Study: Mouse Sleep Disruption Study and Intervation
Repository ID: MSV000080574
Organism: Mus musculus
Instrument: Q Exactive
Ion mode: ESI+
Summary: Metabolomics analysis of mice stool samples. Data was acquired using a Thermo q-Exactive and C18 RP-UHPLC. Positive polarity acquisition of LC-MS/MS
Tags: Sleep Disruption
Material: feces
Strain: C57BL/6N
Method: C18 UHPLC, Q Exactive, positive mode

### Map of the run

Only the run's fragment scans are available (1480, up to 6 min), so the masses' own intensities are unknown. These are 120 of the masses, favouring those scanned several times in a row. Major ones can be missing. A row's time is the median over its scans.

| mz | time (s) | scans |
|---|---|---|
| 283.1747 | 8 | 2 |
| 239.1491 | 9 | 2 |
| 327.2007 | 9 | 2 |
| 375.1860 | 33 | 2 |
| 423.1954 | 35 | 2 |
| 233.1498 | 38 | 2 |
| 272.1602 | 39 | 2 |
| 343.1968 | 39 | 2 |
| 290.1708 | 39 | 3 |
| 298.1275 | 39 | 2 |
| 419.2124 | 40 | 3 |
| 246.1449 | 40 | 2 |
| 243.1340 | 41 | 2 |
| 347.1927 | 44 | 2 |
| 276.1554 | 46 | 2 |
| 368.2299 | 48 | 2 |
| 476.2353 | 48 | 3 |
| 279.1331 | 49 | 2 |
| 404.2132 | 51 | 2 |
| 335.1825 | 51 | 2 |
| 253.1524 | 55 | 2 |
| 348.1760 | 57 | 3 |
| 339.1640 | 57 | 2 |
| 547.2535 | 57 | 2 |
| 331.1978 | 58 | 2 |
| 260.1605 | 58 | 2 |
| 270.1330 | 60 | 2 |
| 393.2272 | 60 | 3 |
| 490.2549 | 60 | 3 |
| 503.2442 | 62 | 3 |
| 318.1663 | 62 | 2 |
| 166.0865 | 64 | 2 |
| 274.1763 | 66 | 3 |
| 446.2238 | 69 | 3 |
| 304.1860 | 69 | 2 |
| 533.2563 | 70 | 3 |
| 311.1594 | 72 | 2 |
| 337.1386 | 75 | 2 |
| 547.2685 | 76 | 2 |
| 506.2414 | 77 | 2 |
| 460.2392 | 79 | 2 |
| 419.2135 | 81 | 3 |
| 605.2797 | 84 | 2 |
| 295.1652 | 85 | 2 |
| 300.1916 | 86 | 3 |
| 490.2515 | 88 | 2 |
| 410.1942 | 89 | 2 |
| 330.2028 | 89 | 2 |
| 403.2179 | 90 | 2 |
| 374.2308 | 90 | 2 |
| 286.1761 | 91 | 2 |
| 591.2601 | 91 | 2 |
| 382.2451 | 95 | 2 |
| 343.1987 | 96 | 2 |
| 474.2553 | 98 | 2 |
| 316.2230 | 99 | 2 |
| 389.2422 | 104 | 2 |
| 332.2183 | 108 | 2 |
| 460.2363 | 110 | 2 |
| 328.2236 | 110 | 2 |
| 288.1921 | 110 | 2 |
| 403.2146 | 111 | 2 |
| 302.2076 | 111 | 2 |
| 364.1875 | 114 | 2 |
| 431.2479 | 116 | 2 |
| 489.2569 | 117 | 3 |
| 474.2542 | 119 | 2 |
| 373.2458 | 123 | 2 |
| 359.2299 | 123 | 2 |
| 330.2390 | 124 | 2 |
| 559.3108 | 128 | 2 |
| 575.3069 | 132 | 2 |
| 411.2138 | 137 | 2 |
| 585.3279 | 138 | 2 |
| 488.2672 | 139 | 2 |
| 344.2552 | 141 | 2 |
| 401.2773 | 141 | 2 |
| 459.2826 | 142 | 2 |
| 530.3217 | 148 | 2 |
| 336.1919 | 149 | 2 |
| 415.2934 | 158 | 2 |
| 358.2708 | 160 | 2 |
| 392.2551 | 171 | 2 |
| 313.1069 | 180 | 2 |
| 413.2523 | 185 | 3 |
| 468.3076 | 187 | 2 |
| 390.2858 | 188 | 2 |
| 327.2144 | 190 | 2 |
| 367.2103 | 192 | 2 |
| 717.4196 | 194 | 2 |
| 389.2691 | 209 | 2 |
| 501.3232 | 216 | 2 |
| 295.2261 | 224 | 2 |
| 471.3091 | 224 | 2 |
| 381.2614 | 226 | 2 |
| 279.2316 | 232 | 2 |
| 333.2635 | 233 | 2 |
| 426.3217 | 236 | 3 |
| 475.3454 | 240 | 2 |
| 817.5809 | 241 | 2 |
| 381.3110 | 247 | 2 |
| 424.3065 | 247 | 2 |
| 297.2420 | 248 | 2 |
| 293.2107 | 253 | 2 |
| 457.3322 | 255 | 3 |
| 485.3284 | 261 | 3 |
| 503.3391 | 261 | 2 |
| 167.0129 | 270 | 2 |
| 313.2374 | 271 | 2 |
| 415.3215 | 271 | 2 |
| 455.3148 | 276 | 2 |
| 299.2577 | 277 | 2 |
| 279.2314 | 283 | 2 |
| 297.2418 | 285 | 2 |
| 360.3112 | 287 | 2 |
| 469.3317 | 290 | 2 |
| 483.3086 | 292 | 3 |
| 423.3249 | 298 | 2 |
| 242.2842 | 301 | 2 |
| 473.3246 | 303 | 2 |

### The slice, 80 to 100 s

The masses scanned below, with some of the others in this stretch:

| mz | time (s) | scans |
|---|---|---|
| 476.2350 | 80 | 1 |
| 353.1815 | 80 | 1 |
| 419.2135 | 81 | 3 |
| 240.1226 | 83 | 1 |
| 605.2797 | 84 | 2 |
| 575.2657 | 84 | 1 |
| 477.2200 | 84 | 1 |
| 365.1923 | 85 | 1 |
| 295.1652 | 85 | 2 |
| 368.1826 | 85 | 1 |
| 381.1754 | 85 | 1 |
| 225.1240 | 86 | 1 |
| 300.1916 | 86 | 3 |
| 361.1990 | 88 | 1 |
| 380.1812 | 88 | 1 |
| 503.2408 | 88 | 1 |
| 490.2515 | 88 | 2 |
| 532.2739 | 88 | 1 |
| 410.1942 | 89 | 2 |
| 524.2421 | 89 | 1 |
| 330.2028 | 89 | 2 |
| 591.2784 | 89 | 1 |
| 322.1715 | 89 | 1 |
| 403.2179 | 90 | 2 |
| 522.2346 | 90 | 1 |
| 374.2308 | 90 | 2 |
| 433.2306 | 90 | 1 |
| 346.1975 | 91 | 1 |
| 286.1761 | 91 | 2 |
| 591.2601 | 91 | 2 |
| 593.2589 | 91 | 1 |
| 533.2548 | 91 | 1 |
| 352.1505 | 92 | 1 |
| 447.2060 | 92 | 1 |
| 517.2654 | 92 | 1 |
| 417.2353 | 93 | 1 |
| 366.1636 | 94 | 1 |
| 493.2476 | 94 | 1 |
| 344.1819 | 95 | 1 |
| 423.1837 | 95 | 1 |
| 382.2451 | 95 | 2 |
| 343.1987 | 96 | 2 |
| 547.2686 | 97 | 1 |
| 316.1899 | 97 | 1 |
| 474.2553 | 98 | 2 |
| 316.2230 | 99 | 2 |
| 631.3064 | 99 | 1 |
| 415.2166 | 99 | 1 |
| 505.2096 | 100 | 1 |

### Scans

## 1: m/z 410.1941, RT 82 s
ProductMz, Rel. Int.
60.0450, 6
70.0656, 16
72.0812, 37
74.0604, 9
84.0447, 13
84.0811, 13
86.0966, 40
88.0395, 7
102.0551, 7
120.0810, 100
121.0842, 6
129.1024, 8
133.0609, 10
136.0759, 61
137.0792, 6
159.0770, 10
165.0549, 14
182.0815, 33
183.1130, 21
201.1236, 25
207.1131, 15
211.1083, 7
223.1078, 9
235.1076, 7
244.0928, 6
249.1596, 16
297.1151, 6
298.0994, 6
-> Likely formula C19H27N3O7 ([M+H]+, ion C19H28N3O7+). A better scan would help confirm this.
Peaks: 60.0450 C2H6NO+; 70.0656 C4H8N+; 72.0812 C4H10N+; 74.0604 C3H8NO+; 84.0447 C4H6NO+; 84.0811 C5H10N+; 86.0966 C5H12N+; 88.0395 C3H6NO2+; 102.0551 C4H8NO2+; 129.1024 C6H13N2O+; 133.0609 C4H9N2O3+; 136.0759 C8H10NO+; 159.0770 C6H11N2O3+; 165.0549 C9H9O3+; 182.0815 C9H12NO3+; 183.1130 C9H15N2O2+; 201.1236 C9H17N2O3+; 207.1131 C11H15N2O2+; 211.1083 C10H15N2O3+; 223.1078 C11H15N2O3+; 235.1076 C12H15N2O3+; 244.0928 C9H14N3O5+; 249.1596 C14H21N2O2+
Possible structures for C19H27N3O7 [M+H]+ (probability): 0.12 Val-Glu-Tyr, CC(C)C(N)C(=O)NC(CCC(=O)O)C(=O)NC(Cc1ccc(O)cc1)C(=O)O; 0.07 Glu-Val-Tyr, CC(C)C(NC(=O)C(N)CCC(=O)O)C(=O)NC(Cc1ccc(O)cc1)C(=O)O; 0.81 none of these

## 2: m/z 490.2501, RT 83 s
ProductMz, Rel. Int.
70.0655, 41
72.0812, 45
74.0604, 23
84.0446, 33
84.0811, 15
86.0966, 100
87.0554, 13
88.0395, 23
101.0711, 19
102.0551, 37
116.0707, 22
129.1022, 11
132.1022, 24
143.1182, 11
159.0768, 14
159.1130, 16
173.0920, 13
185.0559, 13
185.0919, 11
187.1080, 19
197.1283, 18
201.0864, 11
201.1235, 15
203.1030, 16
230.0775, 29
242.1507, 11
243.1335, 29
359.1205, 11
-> Low-mass fragments fit 116.0707 C5H10NO2+, 102.0551 C4H8NO2+, 101.0711 C4H9N2O+, 88.0395 C3H6NO2+, 87.0554 C3H7N2O+, 86.0966 C5H12N+, 84.0811 C5H10N+, 84.0446 C4H6NO+, 74.0604 C3H8NO+, 72.0812 C4H10N+, 70.0655 C4H8N+.

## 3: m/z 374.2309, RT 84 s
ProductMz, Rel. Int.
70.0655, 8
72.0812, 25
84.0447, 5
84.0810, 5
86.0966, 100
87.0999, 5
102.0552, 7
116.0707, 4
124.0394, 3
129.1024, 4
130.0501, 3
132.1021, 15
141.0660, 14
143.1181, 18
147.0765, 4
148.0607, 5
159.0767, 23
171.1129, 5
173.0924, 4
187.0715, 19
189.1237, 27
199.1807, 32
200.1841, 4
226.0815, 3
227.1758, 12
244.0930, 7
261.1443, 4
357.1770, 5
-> Likely formula C17H31N3O6 ([M+H]+, ion C17H32N3O6+).
Peaks: 70.0655 C4H8N+; 72.0812 C4H10N+; 84.0447 C4H6NO+; 84.0810 C5H10N+; 86.0966 C5H12N+; 102.0552 C4H8NO2+; 132.1021 C6H14NO2+; 141.0660 C6H9N2O2+; 143.1181 C7H15N2O+; 147.0765 C5H11N2O3+; 148.0607 C5H10NO4+; 159.0767 C6H11N2O3+; 171.1129 C8H15N2O2+; 187.0715 C7H11N2O4+; 189.1237 C8H17N2O3+; 199.1807 C11H23N2O+; 227.1758 C12H23N2O2+; 244.0930 C9H14N3O5+; 261.1443 C11H21N2O5+
Possible structures for C17H31N3O6 [M+H]+ (probability): 0.11 Leu-Leu-Glu, CC(C)CC(N)C(=O)NC(CC(C)C)C(=O)NC(CCC(=O)O)C(=O)O; 0.06 Ile-Leu-Glu, CCC(C)C(N)C(=O)NC(CC(C)C)C(=O)NC(CCC(=O)O)C(=O)O; 0.04 Ile-Ile-Glu, CCC(C)C(N)C(=O)NC(C(=O)NC(CCC(=O)O)C(=O)O)C(C)CC; 0.79 none of these

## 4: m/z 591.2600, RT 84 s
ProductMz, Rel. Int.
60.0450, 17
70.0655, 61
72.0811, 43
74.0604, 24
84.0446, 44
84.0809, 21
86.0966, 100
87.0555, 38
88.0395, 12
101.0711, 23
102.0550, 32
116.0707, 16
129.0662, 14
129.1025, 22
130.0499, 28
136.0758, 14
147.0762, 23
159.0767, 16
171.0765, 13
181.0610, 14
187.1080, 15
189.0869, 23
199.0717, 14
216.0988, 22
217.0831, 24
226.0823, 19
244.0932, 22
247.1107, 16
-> Ranked ion formulas (unconfirmed): C22H43N2O16+ 0.14. Low-mass fragments fit 147.0762 C5H11N2O3+, 130.0499 C5H8NO3+, 116.0707 C5H10NO2+, 102.0550 C4H8NO2+, 101.0711 C4H9N2O+, 88.0395 C3H6NO2+, 87.0555 C3H7N2O+, 86.0966 C5H12N+, 84.0809 C5H10N+, 84.0446 C4H6NO+, 74.0604 C3H8NO+, 72.0811 C4H10N+, 70.0655 C4H8N+, 60.0450 C2H6NO+.

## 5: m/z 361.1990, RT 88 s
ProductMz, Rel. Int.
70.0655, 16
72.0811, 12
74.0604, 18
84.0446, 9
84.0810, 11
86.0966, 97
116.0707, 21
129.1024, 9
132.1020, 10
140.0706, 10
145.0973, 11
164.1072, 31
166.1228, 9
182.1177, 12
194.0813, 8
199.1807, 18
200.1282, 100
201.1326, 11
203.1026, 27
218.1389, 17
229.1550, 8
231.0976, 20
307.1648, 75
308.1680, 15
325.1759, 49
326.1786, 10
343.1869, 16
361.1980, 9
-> Likely formula C16H28N2O7 ([M+H]+, ion C16H29N2O7+). Likely class: Carboxylic acids and derivatives.
Peaks: 70.0655 C4H8N+; 72.0811 C4H10N+; 74.0604 C3H8NO+; 84.0446 C4H6NO+; 84.0810 C5H10N+; 86.0966 C5H12N+; 116.0707 C5H10NO2+; 129.1024 C6H13N2O+; 132.1020 C6H14NO2+; 140.0706 C7H10NO2+; 145.0973 C6H13N2O2+; 164.1072 C10H14NO+; 166.1228 C10H16NO+; 182.1177 C10H16NO2+; 194.0813 C10H12NO3+; 199.1807 C11H23N2O+; 200.1282 C10H18NO3+; 203.1026 C8H15N2O4+; 218.1389 C10H20NO4+; 229.1550 C11H21N2O3+; 231.0976 C9H15N2O5+; 307.1648 C16H23N2O4+ loss of 3 H2O; 325.1759 C16H25N2O5+ loss of 2 H2O; 343.1869 C16H27N2O6+ loss of H2O; 361.1980 precursor

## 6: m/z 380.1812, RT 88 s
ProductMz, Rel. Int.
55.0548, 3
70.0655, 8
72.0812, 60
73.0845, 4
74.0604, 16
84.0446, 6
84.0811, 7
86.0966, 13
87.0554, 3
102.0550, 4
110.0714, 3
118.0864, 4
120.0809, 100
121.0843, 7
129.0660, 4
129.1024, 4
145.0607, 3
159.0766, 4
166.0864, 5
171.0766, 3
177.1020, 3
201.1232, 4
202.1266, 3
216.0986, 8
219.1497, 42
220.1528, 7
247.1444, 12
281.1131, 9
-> [M+H]+ of C18H25N3O6; probably Val-Phe-Asp, CC(C)C(N)C(=O)NC(Cc1ccccc1)C(=O)NC(CC(=O)O)C(=O)O or a near isomer.
Peaks: 70.0655 C4H8N+; 72.0812 C4H10N+; 74.0604 C3H8NO+; 84.0446 C4H6NO+; 84.0811 C5H10N+; 86.0966 C5H12N+; 102.0550 C4H8NO2+; 129.0660 C5H9N2O2+; 129.1024 C6H13N2O+; 159.0766 C6H11N2O3+; 166.0864 C9H12NO2+; 216.0986 C8H14N3O4+; 219.1497 C13H19N2O+; 247.1444 C14H19N2O2+; 281.1131 C13H17N2O5+ loss of C5H9NO

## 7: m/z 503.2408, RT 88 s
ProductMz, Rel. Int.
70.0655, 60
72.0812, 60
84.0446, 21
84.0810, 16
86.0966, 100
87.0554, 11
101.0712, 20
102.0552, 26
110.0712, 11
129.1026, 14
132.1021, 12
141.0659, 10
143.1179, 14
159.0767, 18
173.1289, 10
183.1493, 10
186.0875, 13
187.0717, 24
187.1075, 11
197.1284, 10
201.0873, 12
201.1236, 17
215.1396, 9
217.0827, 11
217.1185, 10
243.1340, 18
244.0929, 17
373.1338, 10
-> Low-mass fragments fit 102.0552 C4H8NO2+, 101.0712 C4H9N2O+, 87.0554 C3H7N2O+, 86.0966 C5H12N+, 84.0810 C5H10N+, 84.0446 C4H6NO+, 72.0812 C4H10N+, 70.0655 C4H8N+.

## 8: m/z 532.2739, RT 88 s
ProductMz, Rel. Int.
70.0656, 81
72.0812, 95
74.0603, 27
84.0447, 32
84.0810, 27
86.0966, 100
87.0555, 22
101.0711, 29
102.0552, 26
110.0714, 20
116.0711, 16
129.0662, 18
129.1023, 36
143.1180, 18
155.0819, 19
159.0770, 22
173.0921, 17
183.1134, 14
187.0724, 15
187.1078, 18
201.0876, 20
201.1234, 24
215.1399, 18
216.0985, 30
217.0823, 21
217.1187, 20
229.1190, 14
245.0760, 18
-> Likely formula C24H39N5O7 ([M+Na]+, ion C24H39N5NaO7+). Another ion of the same compound would help confirm this.
Peaks: 70.0656 C4H8N+; 72.0812 C4H10N+; 74.0603 C3H8NO+; 84.0447 C4H6NO+; 84.0810 C5H10N+; 86.0966 C5H12N+; 87.0555 C3H7N2O+; 101.0711 C4H9N2O+; 102.0552 C4H8NO2+; 110.0714 C5H8N3+; 116.0711 C5H10NO2+; 129.0662 C5H9N2O2+; 129.1023 C6H13N2O+; 143.1180 C7H15N2O+; 155.0819 C7H11N2O2+; 173.0921 C7H13N2O3+; 187.1078 C8H15N2O3+; 201.1234 C9H17N2O3+

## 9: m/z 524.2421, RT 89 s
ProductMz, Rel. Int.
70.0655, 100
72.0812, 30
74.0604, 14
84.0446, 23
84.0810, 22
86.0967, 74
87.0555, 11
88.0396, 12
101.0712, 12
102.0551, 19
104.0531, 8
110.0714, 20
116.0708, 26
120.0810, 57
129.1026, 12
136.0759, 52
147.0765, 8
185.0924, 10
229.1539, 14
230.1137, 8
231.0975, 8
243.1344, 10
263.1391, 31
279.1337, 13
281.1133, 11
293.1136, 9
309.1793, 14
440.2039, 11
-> Low-mass fragments fit 116.0708 C5H10NO2+, 102.0551 C4H8NO2+, 101.0712 C4H9N2O+, 88.0396 C3H6NO2+, 87.0555 C3H7N2O+, 86.0967 C5H12N+, 84.0810 C5H10N+, 84.0446 C4H6NO+, 74.0604 C3H8NO+, 72.0812 C4H10N+, 70.0655 C4H8N+.

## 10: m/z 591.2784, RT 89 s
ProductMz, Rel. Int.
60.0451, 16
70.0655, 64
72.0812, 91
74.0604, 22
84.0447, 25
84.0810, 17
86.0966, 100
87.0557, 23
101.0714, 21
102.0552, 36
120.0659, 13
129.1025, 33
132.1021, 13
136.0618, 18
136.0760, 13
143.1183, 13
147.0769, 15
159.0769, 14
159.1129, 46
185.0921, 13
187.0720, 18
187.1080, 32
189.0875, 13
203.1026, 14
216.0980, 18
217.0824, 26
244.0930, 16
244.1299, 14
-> Low-mass fragments fit 102.0552 C4H8NO2+, 101.0714 C4H9N2O+, 87.0557 C3H7N2O+, 86.0966 C5H12N+, 84.0810 C5H10N+, 84.0447 C4H6NO+, 74.0604 C3H8NO+, 72.0812 C4H10N+, 70.0655 C4H8N+, 60.0451 C2H6NO+.

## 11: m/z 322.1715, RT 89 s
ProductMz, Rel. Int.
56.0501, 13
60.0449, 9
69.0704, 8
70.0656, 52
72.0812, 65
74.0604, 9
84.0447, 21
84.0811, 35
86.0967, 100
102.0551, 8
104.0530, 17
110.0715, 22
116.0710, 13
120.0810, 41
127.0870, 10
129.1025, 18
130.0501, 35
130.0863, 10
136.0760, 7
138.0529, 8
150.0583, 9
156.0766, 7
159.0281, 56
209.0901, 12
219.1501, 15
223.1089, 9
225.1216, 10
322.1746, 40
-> Low-mass fragments fit 130.0501 C5H8NO3+, 116.0710 C5H10NO2+, 102.0551 C4H8NO2+, 86.0967 C5H12N+, 84.0811 C5H10N+, 84.0447 C4H6NO+, 74.0604 C3H8NO+, 72.0812 C4H10N+, 70.0656 C4H8N+, 69.0704 C5H9+, 60.0449 C2H6NO+, 56.0501 C3H6N+.

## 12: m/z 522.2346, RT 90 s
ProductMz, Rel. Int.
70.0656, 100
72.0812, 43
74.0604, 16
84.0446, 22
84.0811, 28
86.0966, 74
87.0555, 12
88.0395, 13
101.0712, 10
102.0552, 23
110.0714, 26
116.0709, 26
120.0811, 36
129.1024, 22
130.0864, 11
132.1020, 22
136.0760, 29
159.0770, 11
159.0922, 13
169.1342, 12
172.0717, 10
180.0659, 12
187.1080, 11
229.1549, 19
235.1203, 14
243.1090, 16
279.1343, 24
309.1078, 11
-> Low-mass fragments fit 116.0709 C5H10NO2+, 102.0552 C4H8NO2+, 101.0712 C4H9N2O+, 88.0395 C3H6NO2+, 87.0555 C3H7N2O+, 86.0966 C5H12N+, 84.0811 C5H10N+, 84.0446 C4H6NO+, 74.0604 C3H8NO+, 72.0812 C4H10N+, 70.0656 C4H8N+.

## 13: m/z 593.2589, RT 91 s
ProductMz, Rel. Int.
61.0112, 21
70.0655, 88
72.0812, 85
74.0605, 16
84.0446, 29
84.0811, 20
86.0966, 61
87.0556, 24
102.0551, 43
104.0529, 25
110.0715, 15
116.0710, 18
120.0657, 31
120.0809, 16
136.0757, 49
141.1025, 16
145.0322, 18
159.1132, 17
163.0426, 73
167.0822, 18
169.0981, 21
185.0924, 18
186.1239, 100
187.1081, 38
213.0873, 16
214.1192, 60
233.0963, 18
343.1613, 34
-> Low-mass fragments fit 116.0710 C5H10NO2+, 102.0551 C4H8NO2+, 87.0556 C3H7N2O+, 86.0966 C5H12N+, 84.0811 C5H10N+, 84.0446 C4H6NO+, 74.0605 C3H8NO+, 72.0812 C4H10N+, 70.0655 C4H8N+.

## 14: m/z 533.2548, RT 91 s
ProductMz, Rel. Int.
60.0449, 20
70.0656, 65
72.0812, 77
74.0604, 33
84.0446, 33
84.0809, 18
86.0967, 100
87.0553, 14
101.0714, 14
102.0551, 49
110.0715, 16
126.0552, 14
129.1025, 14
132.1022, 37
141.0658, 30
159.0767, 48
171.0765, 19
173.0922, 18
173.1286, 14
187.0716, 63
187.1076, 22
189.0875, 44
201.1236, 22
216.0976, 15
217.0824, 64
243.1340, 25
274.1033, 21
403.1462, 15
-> Ranked ion formulas (unconfirmed): C20H41N2O14+ 0.20. Low-mass fragments fit 102.0551 C4H8NO2+, 101.0714 C4H9N2O+, 87.0553 C3H7N2O+, 86.0967 C5H12N+, 84.0809 C5H10N+, 84.0446 C4H6NO+, 74.0604 C3H8NO+, 72.0812 C4H10N+, 70.0656 C4H8N+, 60.0449 C2H6NO+.

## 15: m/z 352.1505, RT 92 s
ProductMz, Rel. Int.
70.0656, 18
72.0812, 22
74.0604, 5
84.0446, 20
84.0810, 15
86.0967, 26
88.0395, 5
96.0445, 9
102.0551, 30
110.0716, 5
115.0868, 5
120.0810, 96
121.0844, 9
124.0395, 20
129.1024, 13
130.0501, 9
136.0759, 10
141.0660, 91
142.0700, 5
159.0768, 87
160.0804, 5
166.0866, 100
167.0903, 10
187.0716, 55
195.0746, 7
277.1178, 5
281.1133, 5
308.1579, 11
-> [M+H]+ of C16H21N3O6; a weak lead is Gly-Glu-Phe, NCC(=O)NC(CCC(=O)O)C(=O)NC(Cc1ccccc1)C(=O)O or something close to it.
Peaks: 70.0656 C4H8N+; 72.0812 C4H10N+; 74.0604 C3H8NO+; 84.0446 C4H6NO+; 84.0810 C5H10N+; 86.0967 C5H12N+; 88.0395 C3H6NO2+; 96.0445 C5H6NO+; 102.0551 C4H8NO2+; 110.0716 C5H8N3+; 115.0868 C5H11N2O+; 124.0395 C6H6NO2+; 129.1024 C6H13N2O+; 130.0501 C5H8NO3+; 136.0759 C8H10NO+; 141.0660 C6H9N2O2+; 159.0768 C6H11N2O3+; 166.0866 C9H12NO2+; 187.0716 C7H11N2O4+; 277.1178 C14H17N2O4+ loss of C2H5NO2; 281.1133 C13H17N2O5+ loss of C3H5NO

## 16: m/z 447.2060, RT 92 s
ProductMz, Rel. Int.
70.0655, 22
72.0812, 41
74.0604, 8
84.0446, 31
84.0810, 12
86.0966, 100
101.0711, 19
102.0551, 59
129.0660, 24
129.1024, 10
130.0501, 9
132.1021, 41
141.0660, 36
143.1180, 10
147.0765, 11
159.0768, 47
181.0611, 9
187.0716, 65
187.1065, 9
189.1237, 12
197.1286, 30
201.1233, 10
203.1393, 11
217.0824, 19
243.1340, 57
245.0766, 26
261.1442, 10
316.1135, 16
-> Likely formula C18H30N4O9 ([M+H]+, ion C18H31N4O9+). A better scan would help confirm this.
Peaks: 70.0655 C4H8N+; 72.0812 C4H10N+; 74.0604 C3H8NO+; 84.0446 C4H6NO+; 84.0810 C5H10N+; 86.0966 C5H12N+; 101.0711 C4H9N2O+; 102.0551 C4H8NO2+; 129.0660 C5H9N2O2+; 129.1024 C6H13N2O+; 130.0501 C5H8NO3+; 132.1021 C6H14NO2+; 141.0660 C6H9N2O2+; 143.1180 C7H15N2O+; 147.0765 C5H11N2O3+; 159.0768 C6H11N2O3+; 181.0611 C8H9N2O3+; 187.0716 C7H11N2O4+; 187.1065 C8H15N2O3+; 189.1237 C8H17N2O3+; 197.1286 C10H17N2O2+; 201.1233 C9H17N2O3+; 203.1393 C9H19N2O3+; 217.0824 C8H13N2O5+; 243.1340 C11H19N2O4+; 245.0766 C9H13N2O6+; 261.1442 C11H21N2O5+; 316.1135 C12H18N3O7+

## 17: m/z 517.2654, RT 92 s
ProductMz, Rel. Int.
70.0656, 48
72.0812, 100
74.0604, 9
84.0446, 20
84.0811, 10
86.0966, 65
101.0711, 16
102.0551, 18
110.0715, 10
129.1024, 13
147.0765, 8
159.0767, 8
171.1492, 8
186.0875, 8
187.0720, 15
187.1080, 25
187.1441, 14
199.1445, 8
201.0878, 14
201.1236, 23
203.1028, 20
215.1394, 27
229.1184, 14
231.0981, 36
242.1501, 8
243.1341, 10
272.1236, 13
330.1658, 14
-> Low-mass fragments fit 102.0551 C4H8NO2+, 101.0711 C4H9N2O+, 86.0966 C5H12N+, 84.0811 C5H10N+, 84.0446 C4H6NO+, 74.0604 C3H8NO+, 72.0812 C4H10N+, 70.0656 C4H8N+.

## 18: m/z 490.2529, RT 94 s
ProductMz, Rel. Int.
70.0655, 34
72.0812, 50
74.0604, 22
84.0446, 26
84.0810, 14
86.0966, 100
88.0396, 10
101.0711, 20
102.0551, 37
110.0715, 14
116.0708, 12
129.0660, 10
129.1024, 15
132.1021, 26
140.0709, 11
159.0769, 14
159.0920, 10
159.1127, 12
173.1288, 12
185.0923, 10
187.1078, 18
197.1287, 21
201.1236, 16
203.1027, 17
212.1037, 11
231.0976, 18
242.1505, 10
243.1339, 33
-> Ion formula probably C20H36N5O9+.
Peaks: 70.0655 C4H8N+; 72.0812 C4H10N+; 74.0604 C3H8NO+; 84.0446 C4H6NO+; 84.0810 C5H10N+; 86.0966 C5H12N+; 88.0396 C3H6NO2+; 101.0711 C4H9N2O+; 102.0551 C4H8NO2+; 110.0715 C5H8N3+; 116.0708 C5H10NO2+; 129.0660 C5H9N2O2+; 129.1024 C6H13N2O+; 132.1021 C6H14NO2+; 140.0709 C7H10NO2+; 159.0769 C6H11N2O3+; 159.0920 C10H11N2+; 159.1127 C7H15N2O2+; 173.1288 C8H17N2O2+; 185.0923 C8H13N2O3+; 187.1078 C8H15N2O3+; 197.1287 C10H17N2O2+; 201.1236 C9H17N2O3+; 203.1027 C8H15N2O4+; 212.1037 C9H14N3O3+; 231.0976 C9H15N2O5+; 242.1505 C11H20N3O3+; 243.1339 C11H19N2O4+

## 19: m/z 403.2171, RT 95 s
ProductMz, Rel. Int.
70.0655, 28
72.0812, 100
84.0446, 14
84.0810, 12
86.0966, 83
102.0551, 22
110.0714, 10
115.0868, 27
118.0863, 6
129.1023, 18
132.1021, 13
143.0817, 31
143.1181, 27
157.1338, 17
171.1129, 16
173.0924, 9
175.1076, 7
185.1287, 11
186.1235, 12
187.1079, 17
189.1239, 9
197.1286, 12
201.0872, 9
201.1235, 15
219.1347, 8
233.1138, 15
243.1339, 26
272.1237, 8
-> Ion formula probably C17H31N4O7+.
Peaks: 70.0655 C4H8N+; 72.0812 C4H10N+; 84.0446 C4H6NO+; 84.0810 C5H10N+; 86.0966 C5H12N+; 102.0551 C4H8NO2+; 110.0714 C5H8N3+; 115.0868 C5H11N2O+; 118.0863 C5H12NO2+; 129.1023 C6H13N2O+; 132.1021 C6H14NO2+; 143.0817 C6H11N2O2+; 143.1181 C7H15N2O+; 157.1338 C8H17N2O+; 171.1129 C8H15N2O2+; 173.0924 C7H13N2O3+; 175.1076 C7H15N2O3+; 185.1287 C9H17N2O2+; 186.1235 C8H16N3O2+; 187.1079 C8H15N2O3+; 189.1239 C8H17N2O3+; 197.1286 C10H17N2O2+; 201.0872 C8H13N2O4+; 201.1235 C9H17N2O3+; 219.1347 C9H19N2O4+; 233.1138 C9H17N2O5+; 243.1339 C11H19N2O4+; 272.1237 C11H18N3O5+

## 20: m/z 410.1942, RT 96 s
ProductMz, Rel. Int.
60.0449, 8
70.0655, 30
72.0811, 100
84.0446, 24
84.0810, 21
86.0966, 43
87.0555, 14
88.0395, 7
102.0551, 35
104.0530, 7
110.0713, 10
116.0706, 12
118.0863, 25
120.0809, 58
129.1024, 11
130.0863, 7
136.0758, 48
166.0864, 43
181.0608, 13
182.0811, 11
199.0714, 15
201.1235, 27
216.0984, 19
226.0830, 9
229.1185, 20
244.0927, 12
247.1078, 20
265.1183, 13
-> Likely formula C19H27N3O7 ([M+H]+, ion C19H28N3O7+). A better scan would help confirm this.
Peaks: 60.0449 C2H6NO+; 70.0655 C4H8N+; 72.0811 C4H10N+; 84.0446 C4H6NO+; 84.0810 C5H10N+; 86.0966 C5H12N+; 87.0555 C3H7N2O+; 88.0395 C3H6NO2+; 102.0551 C4H8NO2+; 110.0713 C5H8N3+; 116.0706 C5H10NO2+; 118.0863 C5H12NO2+; 129.1024 C6H13N2O+; 130.0863 C6H12NO2+; 136.0758 C8H10NO+; 166.0864 C9H12NO2+; 181.0608 C8H9N2O3+; 182.0811 C9H12NO3+; 199.0714 C8H11N2O4+; 201.1235 C9H17N2O3+; 216.0984 C8H14N3O4+; 226.0830 C9H12N3O4+; 229.1185 C10H17N2O4+; 244.0927 C9H14N3O5+; 247.1078 C13H15N2O3+; 265.1183 C13H17N2O4+
Possible structures for C19H27N3O7 [M+H]+ (probability): 0.12 Val-Glu-Tyr, CC(C)C(N)C(=O)NC(CCC(=O)O)C(=O)NC(Cc1ccc(O)cc1)C(=O)O; 0.07 Glu-Val-Tyr, CC(C)C(NC(=O)C(N)CCC(=O)O)C(=O)NC(Cc1ccc(O)cc1)C(=O)O; 0.81 none of these

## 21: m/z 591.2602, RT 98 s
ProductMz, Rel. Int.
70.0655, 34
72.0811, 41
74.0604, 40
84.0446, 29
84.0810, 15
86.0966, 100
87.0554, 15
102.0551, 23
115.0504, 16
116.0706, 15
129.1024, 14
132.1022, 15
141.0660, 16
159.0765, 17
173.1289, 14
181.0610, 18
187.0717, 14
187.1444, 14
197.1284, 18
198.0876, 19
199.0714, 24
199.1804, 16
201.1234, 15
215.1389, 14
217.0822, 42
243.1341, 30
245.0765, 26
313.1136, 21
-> Low-mass fragments fit 116.0706 C5H10NO2+, 102.0551 C4H8NO2+, 87.0554 C3H7N2O+, 86.0966 C5H12N+, 84.0810 C5H10N+, 84.0446 C4H6NO+, 74.0604 C3H8NO+, 72.0811 C4H10N+, 70.0655 C4H8N+.

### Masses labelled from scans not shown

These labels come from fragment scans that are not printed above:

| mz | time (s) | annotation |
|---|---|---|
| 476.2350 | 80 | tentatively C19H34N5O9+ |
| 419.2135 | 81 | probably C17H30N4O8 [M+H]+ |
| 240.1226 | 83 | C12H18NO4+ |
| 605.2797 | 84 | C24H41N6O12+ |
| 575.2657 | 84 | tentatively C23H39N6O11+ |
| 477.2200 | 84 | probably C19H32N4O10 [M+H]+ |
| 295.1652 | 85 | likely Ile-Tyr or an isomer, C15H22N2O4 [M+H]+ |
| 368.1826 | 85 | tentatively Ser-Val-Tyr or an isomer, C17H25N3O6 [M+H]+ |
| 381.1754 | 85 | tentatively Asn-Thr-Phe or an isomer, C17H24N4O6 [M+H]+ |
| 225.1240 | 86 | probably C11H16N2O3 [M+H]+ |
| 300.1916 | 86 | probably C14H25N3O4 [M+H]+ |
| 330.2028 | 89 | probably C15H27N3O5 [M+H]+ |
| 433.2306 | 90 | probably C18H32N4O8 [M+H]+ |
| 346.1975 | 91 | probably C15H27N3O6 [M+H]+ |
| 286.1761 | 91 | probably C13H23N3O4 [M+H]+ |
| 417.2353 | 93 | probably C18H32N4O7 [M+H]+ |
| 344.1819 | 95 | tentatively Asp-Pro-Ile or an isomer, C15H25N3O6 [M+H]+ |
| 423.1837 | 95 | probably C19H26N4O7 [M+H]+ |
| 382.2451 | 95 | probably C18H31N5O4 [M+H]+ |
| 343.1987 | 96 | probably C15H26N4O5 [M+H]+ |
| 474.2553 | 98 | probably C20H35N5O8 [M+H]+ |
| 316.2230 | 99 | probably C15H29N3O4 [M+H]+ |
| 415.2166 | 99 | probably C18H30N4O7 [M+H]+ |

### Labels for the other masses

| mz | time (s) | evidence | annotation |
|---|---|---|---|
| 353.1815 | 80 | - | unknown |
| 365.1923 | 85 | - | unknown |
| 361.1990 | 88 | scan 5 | probably C16H28N2O7 [M+H]+ |
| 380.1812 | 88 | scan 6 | likely Val-Phe-Asp or an isomer, C18H25N3O6 [M+H]+ |
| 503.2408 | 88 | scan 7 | unknown |
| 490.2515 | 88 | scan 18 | tentatively C20H36N5O9+ |
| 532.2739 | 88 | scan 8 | probably C24H39N5O7 [M+Na]+ |
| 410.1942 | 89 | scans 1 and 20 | probably C19H27N3O7 [M+H]+ |
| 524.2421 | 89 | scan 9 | unknown |
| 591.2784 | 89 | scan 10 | unknown |
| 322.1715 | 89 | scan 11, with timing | probably [M+Na]+ of the molecule that gives 300.1916 (C14H25N3O4) |
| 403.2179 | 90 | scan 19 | tentatively C17H31N4O7+ |
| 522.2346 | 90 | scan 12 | unknown |
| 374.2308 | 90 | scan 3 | probably C17H31N3O6 [M+H]+ |
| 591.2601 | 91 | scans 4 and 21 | unknown |
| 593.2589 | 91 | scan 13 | unknown |
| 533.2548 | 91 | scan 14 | unknown |
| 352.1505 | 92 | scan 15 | tentatively Gly-Glu-Phe or an isomer, C16H21N3O6 [M+H]+ |
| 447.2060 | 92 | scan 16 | probably C18H30N4O9 [M+H]+ |
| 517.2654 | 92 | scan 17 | unknown |
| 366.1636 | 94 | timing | probably [M+Na]+ of the molecule that gives 344.1819 (tentatively Asp-Pro-Ile or an isomer) |
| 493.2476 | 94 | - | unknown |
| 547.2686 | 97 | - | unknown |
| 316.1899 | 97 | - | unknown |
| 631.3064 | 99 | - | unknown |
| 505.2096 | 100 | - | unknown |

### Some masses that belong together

- At 86 s, 2 masses probably come from one molecule, C14H25N3O4: 300.1916 [M+H]+ and 322.1715 [M+Na]+.
- At 95 s, 2 masses probably come from one molecule, tentatively Asp-Pro-Ile or an isomer (C15H25N3O6): 344.1819 [M+H]+ and 366.1636 [M+Na]+.